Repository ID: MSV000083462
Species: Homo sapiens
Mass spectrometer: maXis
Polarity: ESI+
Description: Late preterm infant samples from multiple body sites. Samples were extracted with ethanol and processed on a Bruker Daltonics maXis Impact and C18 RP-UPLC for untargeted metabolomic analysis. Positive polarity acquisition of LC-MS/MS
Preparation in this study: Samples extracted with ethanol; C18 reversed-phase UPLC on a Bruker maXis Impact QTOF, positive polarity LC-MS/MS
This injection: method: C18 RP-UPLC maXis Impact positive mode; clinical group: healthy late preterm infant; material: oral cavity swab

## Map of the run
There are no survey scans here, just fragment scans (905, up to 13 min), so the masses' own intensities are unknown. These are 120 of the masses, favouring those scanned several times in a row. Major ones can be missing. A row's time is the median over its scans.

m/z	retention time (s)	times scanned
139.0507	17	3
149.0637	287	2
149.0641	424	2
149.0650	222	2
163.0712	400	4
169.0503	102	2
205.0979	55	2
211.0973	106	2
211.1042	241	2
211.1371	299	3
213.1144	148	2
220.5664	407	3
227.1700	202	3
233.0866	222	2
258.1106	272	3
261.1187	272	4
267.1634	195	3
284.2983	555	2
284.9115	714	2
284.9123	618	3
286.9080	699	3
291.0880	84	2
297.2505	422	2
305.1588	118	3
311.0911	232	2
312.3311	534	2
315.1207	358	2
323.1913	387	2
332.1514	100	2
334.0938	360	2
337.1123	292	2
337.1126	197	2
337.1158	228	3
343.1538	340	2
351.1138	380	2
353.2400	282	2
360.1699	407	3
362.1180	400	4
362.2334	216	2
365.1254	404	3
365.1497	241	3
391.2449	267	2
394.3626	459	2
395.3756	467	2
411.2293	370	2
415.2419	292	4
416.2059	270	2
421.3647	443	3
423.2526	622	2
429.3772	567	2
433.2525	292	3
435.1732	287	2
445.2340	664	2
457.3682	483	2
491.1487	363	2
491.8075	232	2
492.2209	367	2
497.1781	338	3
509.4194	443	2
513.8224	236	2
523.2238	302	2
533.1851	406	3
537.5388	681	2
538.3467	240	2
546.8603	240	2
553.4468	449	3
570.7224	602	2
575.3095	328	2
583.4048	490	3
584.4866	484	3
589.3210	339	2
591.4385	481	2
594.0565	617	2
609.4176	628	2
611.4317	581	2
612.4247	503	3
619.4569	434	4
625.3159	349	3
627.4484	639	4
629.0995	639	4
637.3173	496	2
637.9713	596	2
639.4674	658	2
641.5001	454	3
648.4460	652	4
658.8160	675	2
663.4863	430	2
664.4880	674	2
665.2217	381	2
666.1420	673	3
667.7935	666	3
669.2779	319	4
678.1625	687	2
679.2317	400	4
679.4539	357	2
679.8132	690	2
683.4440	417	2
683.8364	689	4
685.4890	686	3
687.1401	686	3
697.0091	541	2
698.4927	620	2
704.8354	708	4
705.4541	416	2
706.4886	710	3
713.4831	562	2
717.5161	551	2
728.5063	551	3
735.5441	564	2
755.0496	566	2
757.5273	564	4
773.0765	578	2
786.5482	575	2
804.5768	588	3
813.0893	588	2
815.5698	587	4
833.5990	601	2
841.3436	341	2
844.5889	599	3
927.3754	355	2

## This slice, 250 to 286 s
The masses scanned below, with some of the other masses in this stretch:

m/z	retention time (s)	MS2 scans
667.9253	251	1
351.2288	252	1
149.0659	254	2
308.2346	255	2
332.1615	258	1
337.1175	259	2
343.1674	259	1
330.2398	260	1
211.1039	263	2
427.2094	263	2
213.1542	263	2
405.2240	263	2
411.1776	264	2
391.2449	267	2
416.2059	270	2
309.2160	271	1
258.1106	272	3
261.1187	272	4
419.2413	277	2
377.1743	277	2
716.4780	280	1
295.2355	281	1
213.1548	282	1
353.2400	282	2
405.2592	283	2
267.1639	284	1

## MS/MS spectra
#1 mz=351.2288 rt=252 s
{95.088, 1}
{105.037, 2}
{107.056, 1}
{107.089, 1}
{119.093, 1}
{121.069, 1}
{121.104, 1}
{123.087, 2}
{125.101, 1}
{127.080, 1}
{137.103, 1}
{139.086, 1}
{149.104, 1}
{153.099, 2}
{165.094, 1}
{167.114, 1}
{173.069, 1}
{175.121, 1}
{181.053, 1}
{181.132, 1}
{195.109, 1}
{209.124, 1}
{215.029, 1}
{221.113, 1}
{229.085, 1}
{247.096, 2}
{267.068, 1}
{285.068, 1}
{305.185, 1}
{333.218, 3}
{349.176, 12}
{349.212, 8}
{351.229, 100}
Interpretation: Best ion formula, uncertain: C19H31N2O4+. Another ion of the same compound would help confirm this.

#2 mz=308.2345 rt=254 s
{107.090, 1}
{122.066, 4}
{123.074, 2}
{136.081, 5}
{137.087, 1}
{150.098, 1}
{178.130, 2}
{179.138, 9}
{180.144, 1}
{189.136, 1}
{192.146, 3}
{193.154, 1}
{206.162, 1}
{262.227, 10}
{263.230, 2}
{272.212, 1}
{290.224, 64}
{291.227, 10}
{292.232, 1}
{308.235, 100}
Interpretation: Candidate ion formulas, none certain: C17H30N3O2+, score 0.37. Mass differences fit H2O to 290.224, CH2O2 to 262.227.

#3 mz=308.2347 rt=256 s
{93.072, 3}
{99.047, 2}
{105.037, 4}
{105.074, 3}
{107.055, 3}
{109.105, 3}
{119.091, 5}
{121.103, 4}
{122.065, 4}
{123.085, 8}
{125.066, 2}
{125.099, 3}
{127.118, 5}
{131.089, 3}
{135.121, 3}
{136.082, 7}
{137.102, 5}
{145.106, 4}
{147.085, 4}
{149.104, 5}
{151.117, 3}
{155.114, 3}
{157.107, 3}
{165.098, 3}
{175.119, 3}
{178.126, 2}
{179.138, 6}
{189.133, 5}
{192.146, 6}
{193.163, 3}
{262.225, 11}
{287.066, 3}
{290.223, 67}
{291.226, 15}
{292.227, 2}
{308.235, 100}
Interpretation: Candidate ion formulas, none certain: C17H30N3O2+, score 0.47. Mass differences fit H2O to 290.223. Low-mass fragments fit 121.103 C9H13+.

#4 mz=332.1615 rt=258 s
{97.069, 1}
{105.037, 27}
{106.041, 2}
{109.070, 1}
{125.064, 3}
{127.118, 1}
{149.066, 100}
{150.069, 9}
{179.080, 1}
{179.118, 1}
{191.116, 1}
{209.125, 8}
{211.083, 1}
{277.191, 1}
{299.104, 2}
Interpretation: Best ion formula, uncertain: C16H27ClNO4+. A better scan would help confirm this. Much of the strong signal is not assigned to this ion.

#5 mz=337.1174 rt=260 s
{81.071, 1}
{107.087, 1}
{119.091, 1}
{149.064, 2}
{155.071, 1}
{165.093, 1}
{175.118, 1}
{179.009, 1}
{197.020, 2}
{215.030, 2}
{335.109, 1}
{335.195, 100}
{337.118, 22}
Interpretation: Best ion formula, uncertain: C16H23ClNaO4+. Another ion of the same compound would help confirm this. Much of the strong signal is not assigned to this ion.

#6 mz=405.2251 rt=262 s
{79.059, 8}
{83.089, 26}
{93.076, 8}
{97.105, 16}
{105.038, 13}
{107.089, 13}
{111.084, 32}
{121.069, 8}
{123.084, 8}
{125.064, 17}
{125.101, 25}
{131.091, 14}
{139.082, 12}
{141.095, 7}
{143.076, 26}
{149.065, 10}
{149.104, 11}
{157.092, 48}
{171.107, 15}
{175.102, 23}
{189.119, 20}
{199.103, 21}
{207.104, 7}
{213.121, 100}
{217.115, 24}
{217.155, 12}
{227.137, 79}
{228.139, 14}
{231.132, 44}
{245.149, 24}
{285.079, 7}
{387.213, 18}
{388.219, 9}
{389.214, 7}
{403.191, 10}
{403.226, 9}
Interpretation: Mass differences fit H2O to 387.213.

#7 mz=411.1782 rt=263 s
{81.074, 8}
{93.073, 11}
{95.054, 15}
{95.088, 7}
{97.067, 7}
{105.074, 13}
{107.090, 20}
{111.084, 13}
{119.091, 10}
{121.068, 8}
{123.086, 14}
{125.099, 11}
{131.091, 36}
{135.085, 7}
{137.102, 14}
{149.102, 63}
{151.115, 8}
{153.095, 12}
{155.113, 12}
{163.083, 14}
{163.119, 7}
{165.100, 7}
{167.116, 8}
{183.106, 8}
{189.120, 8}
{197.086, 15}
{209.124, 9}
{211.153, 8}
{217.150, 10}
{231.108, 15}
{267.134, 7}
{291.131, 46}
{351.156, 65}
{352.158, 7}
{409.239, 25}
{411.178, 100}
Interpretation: Candidate ion formulas, none certain: C20H26F3N4S+, score 0.64. If right, neutral C20H25F3N4S, [M+H]+. Under C20H26F3N4S+: peaks explained: 291.131 C16H20FN2S+, 211.153 C13H23S+, 209.124 C7H18FN4S+, 197.086 C8H13N4S+, 189.120 C9H15F2N2+, 153.095 C4H11F2N4+, 131.091 C7H15S+, 119.091 C6H15S+, 105.074 C5H13S+.

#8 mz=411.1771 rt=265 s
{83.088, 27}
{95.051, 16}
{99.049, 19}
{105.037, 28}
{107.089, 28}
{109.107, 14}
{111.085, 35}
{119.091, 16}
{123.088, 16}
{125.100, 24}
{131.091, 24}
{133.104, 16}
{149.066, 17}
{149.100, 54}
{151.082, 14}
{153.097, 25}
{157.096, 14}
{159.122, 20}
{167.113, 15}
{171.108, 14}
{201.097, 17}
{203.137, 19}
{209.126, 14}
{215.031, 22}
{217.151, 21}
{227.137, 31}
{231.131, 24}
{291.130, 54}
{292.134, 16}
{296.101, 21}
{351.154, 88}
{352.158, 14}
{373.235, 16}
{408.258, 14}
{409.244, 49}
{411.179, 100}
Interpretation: Mass differences fit C2H4O2 to 351.154. Low-mass fragments fit 95.051 C6H7O+, 83.088 C6H11+.

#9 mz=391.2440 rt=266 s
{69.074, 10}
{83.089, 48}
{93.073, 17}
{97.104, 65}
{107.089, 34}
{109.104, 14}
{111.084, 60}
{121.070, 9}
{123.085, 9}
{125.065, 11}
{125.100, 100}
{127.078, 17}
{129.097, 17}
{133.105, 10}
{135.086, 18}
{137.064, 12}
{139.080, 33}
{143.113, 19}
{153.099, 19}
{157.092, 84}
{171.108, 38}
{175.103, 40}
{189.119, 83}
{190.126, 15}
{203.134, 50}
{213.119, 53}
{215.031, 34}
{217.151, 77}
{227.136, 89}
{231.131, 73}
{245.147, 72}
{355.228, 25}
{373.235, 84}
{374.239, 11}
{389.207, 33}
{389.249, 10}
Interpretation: Best ion formula, uncertain: C21H36NaO5+. Another ion of the same compound would help confirm this. Much of the strong signal is not assigned to this ion.

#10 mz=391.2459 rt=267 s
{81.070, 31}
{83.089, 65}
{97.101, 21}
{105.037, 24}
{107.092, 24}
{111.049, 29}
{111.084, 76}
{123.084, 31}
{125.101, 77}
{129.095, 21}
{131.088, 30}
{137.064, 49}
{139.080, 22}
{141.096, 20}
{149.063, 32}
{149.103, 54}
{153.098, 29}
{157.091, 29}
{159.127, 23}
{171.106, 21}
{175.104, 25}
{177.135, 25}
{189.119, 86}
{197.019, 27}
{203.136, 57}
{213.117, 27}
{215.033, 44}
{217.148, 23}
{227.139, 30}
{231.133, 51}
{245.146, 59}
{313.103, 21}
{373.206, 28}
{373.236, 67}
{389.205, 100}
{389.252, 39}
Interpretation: Best ion formula, uncertain: C21H36NaO5+. Another ion of the same compound would help confirm this. Much of the strong signal is not assigned to this ion.

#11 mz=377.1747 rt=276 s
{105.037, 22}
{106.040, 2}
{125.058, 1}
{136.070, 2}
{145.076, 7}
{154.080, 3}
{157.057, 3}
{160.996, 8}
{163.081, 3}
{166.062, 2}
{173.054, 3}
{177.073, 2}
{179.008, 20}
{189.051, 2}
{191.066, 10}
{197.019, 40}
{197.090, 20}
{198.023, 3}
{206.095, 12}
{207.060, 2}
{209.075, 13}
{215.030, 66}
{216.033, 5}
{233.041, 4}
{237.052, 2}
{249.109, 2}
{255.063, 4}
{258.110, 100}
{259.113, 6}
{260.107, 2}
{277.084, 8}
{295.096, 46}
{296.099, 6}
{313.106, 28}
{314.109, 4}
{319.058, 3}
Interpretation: Candidate ion formulas, none certain: C16H29N2O6S+, score 0.13.

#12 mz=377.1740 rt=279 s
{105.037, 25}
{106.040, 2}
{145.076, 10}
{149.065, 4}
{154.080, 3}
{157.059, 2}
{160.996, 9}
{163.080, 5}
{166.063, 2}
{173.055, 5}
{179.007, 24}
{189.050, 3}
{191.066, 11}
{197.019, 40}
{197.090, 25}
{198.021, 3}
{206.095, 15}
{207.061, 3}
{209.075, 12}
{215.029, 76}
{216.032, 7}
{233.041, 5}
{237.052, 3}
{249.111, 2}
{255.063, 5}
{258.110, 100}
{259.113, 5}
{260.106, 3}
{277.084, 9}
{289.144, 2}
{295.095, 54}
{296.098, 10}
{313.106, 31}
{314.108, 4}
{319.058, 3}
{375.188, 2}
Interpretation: Candidate ion formulas, none certain: C16H29N2O6S+, score 0.13.

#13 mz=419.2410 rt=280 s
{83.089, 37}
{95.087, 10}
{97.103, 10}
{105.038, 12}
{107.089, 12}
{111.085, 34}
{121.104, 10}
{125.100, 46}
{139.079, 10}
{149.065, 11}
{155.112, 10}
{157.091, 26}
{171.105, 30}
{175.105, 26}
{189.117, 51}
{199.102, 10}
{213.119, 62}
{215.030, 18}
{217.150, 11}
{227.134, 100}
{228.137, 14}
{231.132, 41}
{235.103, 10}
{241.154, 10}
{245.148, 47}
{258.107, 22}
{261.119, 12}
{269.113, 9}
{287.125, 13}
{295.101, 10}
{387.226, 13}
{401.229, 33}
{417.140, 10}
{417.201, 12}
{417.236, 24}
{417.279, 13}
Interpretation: Mass differences fit H2O to 401.229. Low-mass fragments fit 95.087 C7H11+.

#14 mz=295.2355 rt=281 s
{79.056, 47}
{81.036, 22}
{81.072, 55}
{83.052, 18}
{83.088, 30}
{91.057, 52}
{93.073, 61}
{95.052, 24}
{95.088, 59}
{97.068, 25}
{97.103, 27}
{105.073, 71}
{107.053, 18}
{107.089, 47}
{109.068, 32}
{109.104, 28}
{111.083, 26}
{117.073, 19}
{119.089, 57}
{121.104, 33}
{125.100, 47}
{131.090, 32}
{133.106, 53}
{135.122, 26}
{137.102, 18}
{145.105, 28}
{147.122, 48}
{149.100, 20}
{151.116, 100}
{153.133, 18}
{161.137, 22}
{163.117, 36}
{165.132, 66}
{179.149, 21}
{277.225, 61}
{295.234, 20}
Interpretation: Mass differences fit H2O to 277.225. Low-mass fragments fit 97.103 C7H13+.

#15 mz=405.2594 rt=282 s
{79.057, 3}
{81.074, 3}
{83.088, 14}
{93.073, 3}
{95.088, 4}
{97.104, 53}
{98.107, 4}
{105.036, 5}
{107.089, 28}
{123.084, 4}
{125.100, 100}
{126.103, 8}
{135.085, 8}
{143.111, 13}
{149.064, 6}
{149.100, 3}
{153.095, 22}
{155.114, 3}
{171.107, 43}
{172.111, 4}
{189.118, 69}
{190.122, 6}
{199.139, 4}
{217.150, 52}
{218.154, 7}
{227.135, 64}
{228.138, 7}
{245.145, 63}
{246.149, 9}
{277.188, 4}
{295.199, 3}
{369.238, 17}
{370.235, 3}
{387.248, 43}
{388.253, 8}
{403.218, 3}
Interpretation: Mass differences fit H2O to 387.248, 2 H2O to 369.238. Low-mass fragments fit 83.088 C6H11+.

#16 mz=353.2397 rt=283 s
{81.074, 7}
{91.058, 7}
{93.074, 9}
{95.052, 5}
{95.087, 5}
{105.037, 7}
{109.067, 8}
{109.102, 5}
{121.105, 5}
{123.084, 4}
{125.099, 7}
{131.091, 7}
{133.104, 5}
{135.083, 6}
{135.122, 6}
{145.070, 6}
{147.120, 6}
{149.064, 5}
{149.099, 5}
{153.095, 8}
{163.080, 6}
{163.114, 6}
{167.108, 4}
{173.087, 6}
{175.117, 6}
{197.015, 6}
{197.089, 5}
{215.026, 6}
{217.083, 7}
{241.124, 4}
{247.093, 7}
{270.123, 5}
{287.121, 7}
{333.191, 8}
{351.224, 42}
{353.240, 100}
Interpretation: Low-mass fragments fit 109.102 C8H13+, 109.067 C7H9O+, 95.087 C7H11+.

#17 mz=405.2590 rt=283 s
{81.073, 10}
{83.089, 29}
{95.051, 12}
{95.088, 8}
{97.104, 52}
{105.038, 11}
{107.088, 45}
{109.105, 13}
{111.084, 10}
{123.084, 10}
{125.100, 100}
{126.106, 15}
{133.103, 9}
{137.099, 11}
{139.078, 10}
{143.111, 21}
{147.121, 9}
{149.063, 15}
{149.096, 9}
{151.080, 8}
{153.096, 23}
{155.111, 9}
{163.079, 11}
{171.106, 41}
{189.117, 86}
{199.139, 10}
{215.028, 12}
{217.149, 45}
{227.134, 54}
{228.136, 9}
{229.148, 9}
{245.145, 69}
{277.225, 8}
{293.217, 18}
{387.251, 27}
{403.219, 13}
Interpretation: Mass differences fit H2O to 387.251. Low-mass fragments fit 95.051 C6H7O+.

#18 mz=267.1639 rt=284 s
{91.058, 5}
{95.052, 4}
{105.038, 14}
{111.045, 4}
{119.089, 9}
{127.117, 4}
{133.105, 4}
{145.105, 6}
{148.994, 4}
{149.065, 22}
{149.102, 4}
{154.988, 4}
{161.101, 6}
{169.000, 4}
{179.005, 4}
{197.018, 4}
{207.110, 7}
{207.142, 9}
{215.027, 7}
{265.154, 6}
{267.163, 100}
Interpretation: Candidate ion formulas, none certain: C12H27O4S+, score 0.11. Mass differences fit C2H4O2 to 207.142.

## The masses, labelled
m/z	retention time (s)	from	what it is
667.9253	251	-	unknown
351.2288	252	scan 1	tentatively C19H31N2O4+
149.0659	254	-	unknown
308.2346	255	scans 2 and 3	unknown
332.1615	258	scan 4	tentatively C16H27ClNO4+ (the spectrum may be mixed)
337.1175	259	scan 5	tentatively C16H23ClNaO4+ (the spectrum may be mixed)
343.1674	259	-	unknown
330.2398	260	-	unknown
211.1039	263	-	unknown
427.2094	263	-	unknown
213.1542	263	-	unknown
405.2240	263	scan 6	unknown
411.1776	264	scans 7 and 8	unknown
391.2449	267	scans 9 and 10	tentatively C21H36NaO5+ (the spectrum may be mixed)
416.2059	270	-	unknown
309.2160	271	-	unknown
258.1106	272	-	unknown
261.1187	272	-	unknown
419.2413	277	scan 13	unknown
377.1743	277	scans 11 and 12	unknown
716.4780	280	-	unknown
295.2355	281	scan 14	unknown
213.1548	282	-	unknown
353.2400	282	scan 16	unknown
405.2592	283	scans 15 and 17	unknown
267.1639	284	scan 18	unknown